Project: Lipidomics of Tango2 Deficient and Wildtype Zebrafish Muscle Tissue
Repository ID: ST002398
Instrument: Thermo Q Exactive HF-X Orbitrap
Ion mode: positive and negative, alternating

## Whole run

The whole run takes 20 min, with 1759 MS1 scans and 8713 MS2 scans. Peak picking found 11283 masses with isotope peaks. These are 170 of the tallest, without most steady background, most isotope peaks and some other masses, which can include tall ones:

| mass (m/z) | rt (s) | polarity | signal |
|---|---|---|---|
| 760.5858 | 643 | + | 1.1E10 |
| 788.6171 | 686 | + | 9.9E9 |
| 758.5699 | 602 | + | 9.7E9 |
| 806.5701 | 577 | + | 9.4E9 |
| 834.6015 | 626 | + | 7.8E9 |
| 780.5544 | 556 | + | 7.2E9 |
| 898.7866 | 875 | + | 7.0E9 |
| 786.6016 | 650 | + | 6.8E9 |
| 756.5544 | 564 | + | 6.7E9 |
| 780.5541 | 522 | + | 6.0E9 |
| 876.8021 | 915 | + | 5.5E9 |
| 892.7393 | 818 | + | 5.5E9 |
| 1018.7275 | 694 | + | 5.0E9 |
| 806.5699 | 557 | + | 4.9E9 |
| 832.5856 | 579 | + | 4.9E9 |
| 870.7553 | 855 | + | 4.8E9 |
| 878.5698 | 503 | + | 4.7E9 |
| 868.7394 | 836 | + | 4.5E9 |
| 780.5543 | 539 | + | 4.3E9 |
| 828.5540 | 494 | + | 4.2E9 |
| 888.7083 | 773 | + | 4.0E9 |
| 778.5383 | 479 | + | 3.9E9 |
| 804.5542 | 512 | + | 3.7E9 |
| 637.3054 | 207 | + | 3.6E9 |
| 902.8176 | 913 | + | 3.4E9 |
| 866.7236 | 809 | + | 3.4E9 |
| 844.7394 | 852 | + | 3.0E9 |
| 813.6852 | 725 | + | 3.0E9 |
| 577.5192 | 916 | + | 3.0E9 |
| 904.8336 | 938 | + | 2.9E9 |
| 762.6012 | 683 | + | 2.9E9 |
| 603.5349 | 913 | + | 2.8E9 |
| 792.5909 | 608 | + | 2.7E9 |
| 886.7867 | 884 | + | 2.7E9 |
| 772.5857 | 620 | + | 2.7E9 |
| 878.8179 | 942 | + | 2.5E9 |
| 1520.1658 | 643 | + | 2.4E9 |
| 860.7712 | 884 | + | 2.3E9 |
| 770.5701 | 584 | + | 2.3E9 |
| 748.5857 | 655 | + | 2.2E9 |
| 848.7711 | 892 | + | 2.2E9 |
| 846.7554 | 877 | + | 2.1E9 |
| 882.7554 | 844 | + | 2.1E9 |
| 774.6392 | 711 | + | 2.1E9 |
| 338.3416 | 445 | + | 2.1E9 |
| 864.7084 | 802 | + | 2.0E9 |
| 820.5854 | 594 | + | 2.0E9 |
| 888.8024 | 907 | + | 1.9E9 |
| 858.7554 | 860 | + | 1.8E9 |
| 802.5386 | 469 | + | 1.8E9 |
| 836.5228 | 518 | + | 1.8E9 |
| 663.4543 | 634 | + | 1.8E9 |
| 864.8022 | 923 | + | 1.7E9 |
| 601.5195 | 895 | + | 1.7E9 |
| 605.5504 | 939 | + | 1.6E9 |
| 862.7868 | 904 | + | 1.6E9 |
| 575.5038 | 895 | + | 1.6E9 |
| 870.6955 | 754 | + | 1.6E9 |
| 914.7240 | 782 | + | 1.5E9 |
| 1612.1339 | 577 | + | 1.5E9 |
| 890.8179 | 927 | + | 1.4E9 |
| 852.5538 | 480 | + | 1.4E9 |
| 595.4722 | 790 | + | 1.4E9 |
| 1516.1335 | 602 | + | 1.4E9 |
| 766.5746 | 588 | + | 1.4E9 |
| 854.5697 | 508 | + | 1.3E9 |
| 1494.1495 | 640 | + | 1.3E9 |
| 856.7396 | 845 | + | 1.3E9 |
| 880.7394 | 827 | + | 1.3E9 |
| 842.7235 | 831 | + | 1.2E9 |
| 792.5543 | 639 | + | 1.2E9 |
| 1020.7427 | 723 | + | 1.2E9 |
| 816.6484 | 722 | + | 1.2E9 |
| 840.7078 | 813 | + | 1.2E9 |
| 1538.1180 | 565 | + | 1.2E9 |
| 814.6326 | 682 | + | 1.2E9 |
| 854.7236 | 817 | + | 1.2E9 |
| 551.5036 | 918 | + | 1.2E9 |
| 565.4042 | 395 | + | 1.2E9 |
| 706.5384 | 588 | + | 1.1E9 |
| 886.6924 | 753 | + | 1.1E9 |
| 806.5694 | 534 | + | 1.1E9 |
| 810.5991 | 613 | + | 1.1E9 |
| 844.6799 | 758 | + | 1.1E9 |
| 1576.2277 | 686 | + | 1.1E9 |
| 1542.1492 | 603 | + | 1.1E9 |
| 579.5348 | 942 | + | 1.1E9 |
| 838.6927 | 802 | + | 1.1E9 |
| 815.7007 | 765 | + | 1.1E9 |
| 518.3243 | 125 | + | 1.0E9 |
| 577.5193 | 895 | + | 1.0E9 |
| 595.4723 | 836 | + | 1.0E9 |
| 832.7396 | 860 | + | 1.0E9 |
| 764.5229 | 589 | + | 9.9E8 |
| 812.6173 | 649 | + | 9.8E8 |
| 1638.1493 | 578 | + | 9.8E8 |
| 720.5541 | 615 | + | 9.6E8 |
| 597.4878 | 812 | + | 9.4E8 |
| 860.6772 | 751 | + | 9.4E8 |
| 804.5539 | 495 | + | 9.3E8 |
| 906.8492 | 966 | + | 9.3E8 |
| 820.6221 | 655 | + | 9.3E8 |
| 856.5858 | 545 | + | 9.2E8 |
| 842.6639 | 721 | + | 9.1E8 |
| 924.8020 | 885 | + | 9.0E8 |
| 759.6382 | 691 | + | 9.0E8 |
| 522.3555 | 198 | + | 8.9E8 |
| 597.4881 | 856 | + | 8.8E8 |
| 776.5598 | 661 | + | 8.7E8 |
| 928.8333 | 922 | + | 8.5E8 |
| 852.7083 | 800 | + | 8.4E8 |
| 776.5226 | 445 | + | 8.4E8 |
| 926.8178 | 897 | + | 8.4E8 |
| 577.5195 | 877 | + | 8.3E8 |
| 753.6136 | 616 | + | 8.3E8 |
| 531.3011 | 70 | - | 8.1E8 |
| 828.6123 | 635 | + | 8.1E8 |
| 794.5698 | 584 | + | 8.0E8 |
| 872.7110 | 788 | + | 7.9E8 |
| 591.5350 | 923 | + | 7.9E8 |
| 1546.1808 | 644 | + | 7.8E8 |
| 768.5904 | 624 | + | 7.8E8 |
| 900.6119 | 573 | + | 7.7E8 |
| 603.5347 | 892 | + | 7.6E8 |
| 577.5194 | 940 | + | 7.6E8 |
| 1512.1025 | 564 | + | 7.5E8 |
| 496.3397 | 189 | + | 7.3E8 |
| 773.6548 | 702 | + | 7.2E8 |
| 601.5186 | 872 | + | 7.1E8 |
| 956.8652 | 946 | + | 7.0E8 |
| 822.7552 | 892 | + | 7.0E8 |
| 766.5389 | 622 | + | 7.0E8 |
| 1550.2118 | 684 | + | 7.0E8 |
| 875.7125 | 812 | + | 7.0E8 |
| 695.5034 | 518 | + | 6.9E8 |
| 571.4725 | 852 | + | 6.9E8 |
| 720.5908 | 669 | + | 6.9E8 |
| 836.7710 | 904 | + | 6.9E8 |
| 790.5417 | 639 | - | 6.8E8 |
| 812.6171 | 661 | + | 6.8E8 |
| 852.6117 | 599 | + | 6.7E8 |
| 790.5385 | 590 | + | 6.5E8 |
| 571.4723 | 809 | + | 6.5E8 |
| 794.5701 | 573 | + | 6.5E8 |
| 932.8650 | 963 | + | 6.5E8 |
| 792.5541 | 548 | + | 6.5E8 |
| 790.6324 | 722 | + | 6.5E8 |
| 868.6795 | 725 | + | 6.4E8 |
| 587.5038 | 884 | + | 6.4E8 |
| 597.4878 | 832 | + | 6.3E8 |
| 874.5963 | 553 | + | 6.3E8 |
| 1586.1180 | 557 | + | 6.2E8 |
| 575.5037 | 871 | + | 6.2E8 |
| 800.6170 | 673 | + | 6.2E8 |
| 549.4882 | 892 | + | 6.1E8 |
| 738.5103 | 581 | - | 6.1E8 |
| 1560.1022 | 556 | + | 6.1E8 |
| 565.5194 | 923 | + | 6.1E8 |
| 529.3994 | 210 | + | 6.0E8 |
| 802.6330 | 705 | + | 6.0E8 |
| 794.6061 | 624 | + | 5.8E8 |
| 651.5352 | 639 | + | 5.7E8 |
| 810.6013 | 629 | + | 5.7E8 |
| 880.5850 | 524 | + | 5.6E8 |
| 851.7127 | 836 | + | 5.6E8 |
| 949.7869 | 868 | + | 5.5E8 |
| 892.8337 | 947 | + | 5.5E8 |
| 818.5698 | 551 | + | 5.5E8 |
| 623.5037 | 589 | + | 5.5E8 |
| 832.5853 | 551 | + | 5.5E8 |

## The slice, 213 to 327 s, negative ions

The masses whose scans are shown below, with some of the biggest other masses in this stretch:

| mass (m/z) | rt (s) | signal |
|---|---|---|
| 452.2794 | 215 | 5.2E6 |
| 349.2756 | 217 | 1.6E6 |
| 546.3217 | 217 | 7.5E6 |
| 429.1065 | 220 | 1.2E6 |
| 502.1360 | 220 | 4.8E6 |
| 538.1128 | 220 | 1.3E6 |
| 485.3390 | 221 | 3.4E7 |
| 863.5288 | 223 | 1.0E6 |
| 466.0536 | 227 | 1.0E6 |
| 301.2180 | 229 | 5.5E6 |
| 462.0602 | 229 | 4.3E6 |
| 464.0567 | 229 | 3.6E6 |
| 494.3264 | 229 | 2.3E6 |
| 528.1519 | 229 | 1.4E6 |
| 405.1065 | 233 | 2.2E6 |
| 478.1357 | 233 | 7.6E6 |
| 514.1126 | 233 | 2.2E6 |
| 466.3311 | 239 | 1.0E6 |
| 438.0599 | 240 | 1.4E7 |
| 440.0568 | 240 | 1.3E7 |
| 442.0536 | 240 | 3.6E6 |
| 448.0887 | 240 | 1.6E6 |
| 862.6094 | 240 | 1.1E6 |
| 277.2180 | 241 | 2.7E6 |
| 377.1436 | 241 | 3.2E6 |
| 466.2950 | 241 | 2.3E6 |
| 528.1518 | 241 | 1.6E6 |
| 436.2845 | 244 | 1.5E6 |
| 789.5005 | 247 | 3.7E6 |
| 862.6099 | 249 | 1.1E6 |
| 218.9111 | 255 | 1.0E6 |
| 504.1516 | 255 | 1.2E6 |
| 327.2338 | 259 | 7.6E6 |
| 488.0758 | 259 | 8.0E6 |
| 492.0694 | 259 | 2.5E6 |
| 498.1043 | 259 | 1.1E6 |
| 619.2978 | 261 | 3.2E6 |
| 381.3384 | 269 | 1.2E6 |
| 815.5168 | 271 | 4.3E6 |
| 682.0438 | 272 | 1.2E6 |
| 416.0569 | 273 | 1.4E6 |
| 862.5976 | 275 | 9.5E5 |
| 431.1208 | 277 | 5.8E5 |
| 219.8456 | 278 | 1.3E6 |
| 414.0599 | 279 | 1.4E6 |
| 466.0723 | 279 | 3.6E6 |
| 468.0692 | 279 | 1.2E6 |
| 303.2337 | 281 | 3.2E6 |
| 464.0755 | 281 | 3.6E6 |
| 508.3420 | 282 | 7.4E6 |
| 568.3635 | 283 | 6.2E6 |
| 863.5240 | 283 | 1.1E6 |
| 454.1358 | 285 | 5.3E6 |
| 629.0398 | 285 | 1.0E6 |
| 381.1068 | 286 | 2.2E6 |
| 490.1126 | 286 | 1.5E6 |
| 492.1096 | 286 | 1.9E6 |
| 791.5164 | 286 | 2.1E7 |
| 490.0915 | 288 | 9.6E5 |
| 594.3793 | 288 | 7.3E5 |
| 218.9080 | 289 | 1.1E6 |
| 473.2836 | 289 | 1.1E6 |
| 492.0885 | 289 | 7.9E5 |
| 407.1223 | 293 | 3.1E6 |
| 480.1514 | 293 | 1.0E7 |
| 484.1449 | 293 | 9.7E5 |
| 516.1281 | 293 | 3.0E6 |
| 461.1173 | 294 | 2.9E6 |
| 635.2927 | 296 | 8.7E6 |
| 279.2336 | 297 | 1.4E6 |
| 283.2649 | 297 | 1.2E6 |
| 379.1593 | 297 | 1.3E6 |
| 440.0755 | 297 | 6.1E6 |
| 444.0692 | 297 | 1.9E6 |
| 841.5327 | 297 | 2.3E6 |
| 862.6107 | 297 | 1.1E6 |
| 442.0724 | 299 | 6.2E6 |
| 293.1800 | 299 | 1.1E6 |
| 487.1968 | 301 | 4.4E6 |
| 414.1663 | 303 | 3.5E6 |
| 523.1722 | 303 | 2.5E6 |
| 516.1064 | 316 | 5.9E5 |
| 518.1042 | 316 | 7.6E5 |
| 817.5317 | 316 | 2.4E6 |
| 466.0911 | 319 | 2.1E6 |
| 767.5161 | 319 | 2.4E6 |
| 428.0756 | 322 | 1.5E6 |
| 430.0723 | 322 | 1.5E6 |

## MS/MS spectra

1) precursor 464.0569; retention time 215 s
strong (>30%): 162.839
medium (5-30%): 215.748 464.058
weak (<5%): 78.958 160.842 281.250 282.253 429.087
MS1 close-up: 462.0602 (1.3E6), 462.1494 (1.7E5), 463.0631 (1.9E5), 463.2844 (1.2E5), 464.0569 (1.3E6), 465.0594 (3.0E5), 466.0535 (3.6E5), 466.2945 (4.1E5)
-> Likely inorganic or metal-containing ion. Confidence 0.80.

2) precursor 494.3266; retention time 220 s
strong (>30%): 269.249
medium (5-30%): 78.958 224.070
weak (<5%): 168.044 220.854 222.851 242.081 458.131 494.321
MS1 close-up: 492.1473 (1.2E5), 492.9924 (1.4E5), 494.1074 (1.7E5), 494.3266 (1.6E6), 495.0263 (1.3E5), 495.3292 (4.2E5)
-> Likely formula C24H50NO7P ([M-H]-, ion C24H49NO7P-). Confidence 0.90. Class: Glycerophospholipids.
Peak assignments: 224.070: C7H15NO5P- | 269.249: C17H33O2-

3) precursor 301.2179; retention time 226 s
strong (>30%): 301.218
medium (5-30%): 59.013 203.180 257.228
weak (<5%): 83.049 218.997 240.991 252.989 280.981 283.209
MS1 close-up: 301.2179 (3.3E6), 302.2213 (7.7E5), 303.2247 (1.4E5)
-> A weak lead: FA 20:5, C20H30O2, [M-H]-. This scan alone may not settle the call. Confidence 0.55.
Peak assignments: 203.180: C15H23- | 257.228: C19H29- | 283.209: C20H27O- | 301.218: precursor

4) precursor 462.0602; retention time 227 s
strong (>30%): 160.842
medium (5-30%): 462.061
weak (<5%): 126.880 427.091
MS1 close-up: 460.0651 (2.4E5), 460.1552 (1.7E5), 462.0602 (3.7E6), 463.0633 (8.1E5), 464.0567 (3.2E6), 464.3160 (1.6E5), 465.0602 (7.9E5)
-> Likely inorganic or metal-containing ion. Confidence 0.80.

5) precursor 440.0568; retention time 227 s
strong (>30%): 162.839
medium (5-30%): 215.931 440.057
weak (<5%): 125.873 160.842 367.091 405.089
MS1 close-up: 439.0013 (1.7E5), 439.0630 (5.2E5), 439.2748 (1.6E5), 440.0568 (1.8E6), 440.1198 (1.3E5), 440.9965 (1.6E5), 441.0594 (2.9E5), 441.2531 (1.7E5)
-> Likely inorganic or metal-containing ion. Confidence 0.80.

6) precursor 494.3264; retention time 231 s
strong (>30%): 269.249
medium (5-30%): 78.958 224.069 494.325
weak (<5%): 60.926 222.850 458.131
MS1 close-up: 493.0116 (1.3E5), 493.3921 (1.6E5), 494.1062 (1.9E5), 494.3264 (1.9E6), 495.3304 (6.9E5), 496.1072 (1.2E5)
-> Likely formula C24H50NO7P ([M-H]-, ion C24H49NO7P-). Confidence 0.90.
Peak assignments: 269.249: C17H33O2- | 494.325: precursor

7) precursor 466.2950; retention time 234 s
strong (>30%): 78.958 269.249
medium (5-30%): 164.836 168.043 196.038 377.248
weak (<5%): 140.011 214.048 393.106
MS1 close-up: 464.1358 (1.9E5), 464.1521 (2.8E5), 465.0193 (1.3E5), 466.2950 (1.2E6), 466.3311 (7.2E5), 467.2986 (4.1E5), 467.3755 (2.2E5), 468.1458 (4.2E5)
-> lysophosphatidylethanolamine; LPE 17:0; C22H46NO7P; [M-H]-. The spectrum gives chain length, not branching or attachment site.
Peak assignments: 168.043: C8H8O4-• | 196.038: C5H11NO5P- | 269.249: C17H33O2- | 377.248: C19H38O5P-

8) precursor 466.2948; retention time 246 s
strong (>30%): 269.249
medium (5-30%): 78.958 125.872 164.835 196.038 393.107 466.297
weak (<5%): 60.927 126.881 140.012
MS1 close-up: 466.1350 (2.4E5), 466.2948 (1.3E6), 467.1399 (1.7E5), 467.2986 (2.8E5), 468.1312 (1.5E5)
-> Level 3: LPE 17:0 | C22H46NO7P | [M-H]-.
Peak assignments: 140.012: C2H7NO4P- | 196.038: C5H11NO5P- | 269.249: C17H33O2- | 466.297: precursor

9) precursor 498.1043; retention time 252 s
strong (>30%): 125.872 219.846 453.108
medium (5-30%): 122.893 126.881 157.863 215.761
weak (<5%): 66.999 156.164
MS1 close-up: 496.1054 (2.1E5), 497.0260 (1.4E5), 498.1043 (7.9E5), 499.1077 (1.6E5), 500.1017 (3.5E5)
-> Likely inorganic or metal-containing ion. Confidence 0.80.

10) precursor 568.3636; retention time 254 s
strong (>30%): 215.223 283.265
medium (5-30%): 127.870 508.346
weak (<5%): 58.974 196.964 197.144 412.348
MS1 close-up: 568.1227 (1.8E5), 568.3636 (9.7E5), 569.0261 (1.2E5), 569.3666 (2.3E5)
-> [M+HCOO]- of LPC 18:0, C26H54NO7P (rule-based lipid annotation).
Peak assignments: 283.265: C18H35O2-

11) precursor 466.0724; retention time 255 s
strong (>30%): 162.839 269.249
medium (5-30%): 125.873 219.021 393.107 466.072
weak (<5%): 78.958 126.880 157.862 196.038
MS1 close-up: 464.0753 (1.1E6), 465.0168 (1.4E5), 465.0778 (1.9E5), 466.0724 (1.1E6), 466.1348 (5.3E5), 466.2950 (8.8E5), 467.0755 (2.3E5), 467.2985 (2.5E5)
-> Likely inorganic or metal-containing ion. Confidence 0.80. The spectrum may be mixed.

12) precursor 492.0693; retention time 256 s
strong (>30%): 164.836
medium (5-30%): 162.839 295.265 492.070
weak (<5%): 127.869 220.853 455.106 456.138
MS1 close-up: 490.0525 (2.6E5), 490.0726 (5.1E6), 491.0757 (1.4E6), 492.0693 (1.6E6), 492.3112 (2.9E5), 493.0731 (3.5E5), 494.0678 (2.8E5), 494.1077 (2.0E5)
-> Likely inorganic or metal-containing ion. Confidence 0.80.

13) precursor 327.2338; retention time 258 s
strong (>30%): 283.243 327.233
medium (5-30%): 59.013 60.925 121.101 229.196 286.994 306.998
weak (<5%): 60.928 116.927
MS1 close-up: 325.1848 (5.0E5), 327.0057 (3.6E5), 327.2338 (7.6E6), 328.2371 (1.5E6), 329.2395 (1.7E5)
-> The ion is C22H31O2-. This scan alone may not settle the call.

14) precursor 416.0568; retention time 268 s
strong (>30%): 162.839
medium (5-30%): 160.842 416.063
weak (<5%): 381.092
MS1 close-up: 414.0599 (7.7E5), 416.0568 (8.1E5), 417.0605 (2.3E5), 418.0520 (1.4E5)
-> Likely inorganic or metal-containing ion. Confidence 0.80.

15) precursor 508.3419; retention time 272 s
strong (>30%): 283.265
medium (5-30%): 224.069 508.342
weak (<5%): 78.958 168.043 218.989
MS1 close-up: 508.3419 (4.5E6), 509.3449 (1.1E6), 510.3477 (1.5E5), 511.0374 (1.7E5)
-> Likely formula C25H52NO7P ([M-H]-, ion C25H51NO7P-). Confidence 0.99.
Peak assignments: 224.069: C7H15NO5P- | 283.265: C18H35O2- | 508.342: precursor
Ranked candidates for C25H52NO7P [M-H]-: CCCCCCCCCCCCCCCCCC(=O)OCC(O)COP(=O)(O)OCCN(C)C: 0.47 | something else: 0.53

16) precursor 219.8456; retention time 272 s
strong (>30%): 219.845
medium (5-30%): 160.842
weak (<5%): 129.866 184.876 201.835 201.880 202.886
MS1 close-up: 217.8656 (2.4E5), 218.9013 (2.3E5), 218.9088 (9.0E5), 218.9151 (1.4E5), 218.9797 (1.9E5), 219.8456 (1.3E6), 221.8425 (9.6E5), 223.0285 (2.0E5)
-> Likely inorganic or metal-containing ion. Confidence 0.80.

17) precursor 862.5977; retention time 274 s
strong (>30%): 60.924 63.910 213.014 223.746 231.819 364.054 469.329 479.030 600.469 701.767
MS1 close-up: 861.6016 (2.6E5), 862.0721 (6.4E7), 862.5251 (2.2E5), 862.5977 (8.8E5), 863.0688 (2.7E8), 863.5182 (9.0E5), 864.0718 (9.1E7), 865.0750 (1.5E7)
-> Tentative composition C49H85NO9P-. The spectrum may be mixed.

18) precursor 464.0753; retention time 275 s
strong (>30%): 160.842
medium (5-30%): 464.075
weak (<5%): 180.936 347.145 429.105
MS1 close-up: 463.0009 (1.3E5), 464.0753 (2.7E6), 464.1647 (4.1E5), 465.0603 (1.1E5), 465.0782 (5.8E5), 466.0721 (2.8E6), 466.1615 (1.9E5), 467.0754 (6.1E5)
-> Likely inorganic or metal-containing ion. Confidence 0.80.

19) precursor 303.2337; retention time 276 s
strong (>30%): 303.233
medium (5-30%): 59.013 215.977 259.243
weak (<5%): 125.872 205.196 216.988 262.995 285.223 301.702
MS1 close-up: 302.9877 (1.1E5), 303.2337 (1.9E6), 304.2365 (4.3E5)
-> The ion is C20H31O2-.

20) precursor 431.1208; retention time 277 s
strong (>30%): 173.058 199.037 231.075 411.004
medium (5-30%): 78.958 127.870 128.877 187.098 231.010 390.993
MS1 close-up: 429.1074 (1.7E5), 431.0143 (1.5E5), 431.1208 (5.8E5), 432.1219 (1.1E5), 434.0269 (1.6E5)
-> Low-mass fragments fit 173.058 C6H9N2O4-. Ranked ion formulas (unconfirmed): C19H19N4O8- 0.36.

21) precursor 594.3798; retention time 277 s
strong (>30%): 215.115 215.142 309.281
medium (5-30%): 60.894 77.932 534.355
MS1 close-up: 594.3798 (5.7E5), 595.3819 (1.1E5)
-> [M+HCOO]- of LPC 20:1, C28H56NO7P (rule-based lipid annotation).
Peak assignments: 309.281: C20H37O2-

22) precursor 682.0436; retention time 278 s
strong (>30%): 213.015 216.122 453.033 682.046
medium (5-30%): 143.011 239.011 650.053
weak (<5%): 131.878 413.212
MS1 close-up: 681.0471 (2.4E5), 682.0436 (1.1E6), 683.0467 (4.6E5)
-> No confident match or formula.

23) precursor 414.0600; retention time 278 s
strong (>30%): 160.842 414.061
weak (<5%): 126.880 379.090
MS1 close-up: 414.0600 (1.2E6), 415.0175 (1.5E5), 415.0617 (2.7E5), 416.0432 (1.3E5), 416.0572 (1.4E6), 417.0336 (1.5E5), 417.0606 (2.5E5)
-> Likely inorganic or metal-containing ion. Confidence 0.80.

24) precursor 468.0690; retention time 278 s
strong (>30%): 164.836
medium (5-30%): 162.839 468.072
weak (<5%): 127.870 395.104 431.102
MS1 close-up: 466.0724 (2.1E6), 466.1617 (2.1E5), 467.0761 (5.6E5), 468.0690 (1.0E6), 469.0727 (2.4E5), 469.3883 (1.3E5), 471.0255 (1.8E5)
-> Likely inorganic or metal-containing ion. Confidence 0.80.

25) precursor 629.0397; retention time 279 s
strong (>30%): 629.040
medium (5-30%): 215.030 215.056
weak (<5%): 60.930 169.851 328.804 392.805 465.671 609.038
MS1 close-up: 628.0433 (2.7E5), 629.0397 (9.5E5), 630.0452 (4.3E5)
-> Likely inorganic or metal-containing ion. This scan alone may not settle the call. Confidence 0.78.

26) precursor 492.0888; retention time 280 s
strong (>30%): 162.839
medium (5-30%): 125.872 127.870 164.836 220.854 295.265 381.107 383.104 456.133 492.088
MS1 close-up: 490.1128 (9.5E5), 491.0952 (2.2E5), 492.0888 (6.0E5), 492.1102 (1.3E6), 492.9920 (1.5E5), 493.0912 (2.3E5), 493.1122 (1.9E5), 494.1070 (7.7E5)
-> Likely inorganic or metal-containing ion. Confidence 0.80. The spectrum may be mixed.

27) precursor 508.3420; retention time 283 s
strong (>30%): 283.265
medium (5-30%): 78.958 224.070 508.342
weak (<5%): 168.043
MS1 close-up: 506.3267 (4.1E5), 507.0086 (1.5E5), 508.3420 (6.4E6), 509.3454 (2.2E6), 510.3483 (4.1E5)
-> Likely formula C25H52NO7P ([M-H]-, ion C25H51NO7P-). Confidence 0.99. Class: Glycerophospholipids.
Peak assignments: 224.070: C7H15NO5P- | 283.265: C18H35O2- | 508.342: precursor
Ranked candidates for C25H52NO7P [M-H]-: CCCCCCCCCCCCCCCCCC(=O)OCC(O)COP(=O)(O)OCCN(C)C: 0.47 | something else: 0.53

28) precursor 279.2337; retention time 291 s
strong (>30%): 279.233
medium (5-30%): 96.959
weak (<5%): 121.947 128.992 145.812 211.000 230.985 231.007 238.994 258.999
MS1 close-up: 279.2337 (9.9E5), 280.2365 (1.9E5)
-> Tentative composition C18H31O2-.

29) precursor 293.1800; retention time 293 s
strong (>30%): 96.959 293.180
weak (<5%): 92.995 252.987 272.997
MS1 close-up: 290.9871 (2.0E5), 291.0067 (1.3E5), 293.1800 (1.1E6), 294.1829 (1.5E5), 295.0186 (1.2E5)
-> Likely formula C14H30O4S ([M-H]-, ion C14H29O4S-).

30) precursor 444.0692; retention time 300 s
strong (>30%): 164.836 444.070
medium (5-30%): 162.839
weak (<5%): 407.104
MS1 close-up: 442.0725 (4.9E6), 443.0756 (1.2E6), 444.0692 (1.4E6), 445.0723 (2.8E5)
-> Likely inorganic or metal-containing ion. Confidence 0.80.

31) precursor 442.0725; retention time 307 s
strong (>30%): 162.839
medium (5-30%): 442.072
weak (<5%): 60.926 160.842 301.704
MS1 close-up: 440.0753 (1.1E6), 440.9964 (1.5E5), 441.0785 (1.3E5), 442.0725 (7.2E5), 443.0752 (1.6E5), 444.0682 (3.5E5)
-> Likely inorganic or metal-containing ion. Confidence 0.80.

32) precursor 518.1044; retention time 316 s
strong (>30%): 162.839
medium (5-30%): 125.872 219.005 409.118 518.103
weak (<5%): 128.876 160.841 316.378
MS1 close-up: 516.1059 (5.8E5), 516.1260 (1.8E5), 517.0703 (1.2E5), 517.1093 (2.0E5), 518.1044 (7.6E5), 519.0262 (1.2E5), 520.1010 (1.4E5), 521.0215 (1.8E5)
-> Likely inorganic or metal-containing ion. Confidence 0.80.

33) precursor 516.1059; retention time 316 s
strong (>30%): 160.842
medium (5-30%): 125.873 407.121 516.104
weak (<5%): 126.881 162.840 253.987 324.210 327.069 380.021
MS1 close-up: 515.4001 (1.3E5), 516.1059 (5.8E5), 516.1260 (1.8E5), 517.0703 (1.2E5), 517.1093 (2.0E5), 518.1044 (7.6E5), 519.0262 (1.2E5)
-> Likely inorganic or metal-containing ion. Confidence 0.80.

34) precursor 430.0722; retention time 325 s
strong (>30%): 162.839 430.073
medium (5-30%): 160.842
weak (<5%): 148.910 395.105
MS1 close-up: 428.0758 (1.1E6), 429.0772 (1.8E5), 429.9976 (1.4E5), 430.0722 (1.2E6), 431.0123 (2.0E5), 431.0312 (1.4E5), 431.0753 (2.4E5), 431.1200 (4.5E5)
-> Likely inorganic or metal-containing ion. Confidence 0.80.

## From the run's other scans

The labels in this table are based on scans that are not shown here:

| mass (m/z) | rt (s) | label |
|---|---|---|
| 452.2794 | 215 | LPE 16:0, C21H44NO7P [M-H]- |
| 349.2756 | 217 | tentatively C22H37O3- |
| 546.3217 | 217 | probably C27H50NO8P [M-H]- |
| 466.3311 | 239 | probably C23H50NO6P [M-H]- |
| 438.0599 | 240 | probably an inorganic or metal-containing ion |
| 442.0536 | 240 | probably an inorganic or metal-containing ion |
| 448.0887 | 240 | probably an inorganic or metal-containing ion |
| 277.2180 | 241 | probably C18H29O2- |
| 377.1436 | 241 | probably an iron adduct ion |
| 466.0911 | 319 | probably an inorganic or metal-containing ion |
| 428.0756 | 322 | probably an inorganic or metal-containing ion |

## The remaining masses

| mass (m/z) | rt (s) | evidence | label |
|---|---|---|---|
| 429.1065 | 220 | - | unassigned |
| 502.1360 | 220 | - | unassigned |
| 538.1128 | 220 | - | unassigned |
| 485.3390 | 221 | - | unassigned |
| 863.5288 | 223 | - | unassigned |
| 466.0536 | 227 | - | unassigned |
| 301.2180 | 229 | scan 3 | tentatively FA 20:5, C20H30O2 [M-H]- |
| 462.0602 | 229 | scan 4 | probably an inorganic or metal-containing ion |
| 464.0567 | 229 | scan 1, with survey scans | probably an isotope peak of 462.0602 |
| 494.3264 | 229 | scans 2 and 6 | probably C24H50NO7P [M-H]- |
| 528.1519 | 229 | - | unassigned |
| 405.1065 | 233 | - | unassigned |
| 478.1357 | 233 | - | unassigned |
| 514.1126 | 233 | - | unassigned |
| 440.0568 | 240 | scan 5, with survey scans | probably an isotope peak of 438.0599 |
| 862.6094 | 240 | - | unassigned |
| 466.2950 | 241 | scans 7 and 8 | LPE 17:0, C22H46NO7P [M-H]- |
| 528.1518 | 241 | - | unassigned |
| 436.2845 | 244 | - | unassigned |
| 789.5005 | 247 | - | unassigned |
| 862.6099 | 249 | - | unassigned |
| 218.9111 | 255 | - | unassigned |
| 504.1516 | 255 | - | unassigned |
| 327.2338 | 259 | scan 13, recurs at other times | probably C22H31O2- (perhaps background, or a peak's tail) |
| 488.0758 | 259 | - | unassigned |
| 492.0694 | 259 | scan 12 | probably an inorganic or metal-containing ion |
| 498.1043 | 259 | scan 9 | probably an inorganic or metal-containing ion |
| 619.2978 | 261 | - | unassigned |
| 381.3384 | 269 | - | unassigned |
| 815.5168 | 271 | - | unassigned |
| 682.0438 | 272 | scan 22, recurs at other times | unassigned (perhaps background, or a peak's tail) |
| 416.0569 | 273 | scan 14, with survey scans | probably an isotope peak of 414.0599 |
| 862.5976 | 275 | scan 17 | tentatively C49H85NO9P- (the spectrum may be mixed) |
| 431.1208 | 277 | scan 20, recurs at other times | unassigned (perhaps background, or a peak's tail) |
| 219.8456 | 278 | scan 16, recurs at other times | probably an inorganic or metal-containing ion (perhaps background, or a peak's tail) |
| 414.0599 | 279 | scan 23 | probably an inorganic or metal-containing ion |
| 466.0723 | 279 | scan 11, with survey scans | probably an isotope peak of 464.0755 |
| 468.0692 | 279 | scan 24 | probably an inorganic or metal-containing ion |
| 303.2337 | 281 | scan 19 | probably C20H31O2- |
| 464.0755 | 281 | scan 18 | probably an inorganic or metal-containing ion |
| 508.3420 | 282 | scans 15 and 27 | probably C25H52NO7P [M-H]- |
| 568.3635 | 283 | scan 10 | LPC 18:0, C26H54NO7P [M+HCOO]- |
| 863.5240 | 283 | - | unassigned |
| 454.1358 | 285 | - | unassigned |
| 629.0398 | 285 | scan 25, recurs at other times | probably an inorganic or metal-containing ion (perhaps background, or a peak's tail) |
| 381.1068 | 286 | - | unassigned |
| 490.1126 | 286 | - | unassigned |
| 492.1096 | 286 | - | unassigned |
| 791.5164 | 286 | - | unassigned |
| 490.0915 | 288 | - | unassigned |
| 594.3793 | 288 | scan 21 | LPC 20:1, C28H56NO7P [M+HCOO]- |
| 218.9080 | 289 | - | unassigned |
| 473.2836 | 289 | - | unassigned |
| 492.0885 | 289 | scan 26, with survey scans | probably an isotope peak of 490.0915 |
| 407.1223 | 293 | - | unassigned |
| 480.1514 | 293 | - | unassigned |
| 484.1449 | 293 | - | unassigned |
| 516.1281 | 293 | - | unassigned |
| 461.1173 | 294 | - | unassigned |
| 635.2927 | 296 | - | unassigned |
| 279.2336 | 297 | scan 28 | tentatively C18H31O2- |
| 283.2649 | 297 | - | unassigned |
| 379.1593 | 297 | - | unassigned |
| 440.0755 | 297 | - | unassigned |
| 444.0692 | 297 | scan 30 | probably an inorganic or metal-containing ion |
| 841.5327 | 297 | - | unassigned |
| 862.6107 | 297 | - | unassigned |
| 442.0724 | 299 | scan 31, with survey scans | probably an isotope peak of 440.0755 |
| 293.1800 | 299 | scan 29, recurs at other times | probably C14H30O4S [M-H]- (perhaps background, or a peak's tail) |
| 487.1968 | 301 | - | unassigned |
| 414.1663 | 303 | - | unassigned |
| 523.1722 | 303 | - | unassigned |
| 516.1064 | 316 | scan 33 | probably an inorganic or metal-containing ion |
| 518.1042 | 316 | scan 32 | probably an inorganic or metal-containing ion |
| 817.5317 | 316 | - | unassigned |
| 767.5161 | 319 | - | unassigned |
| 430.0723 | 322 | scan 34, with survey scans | probably an isotope peak of 428.0756 |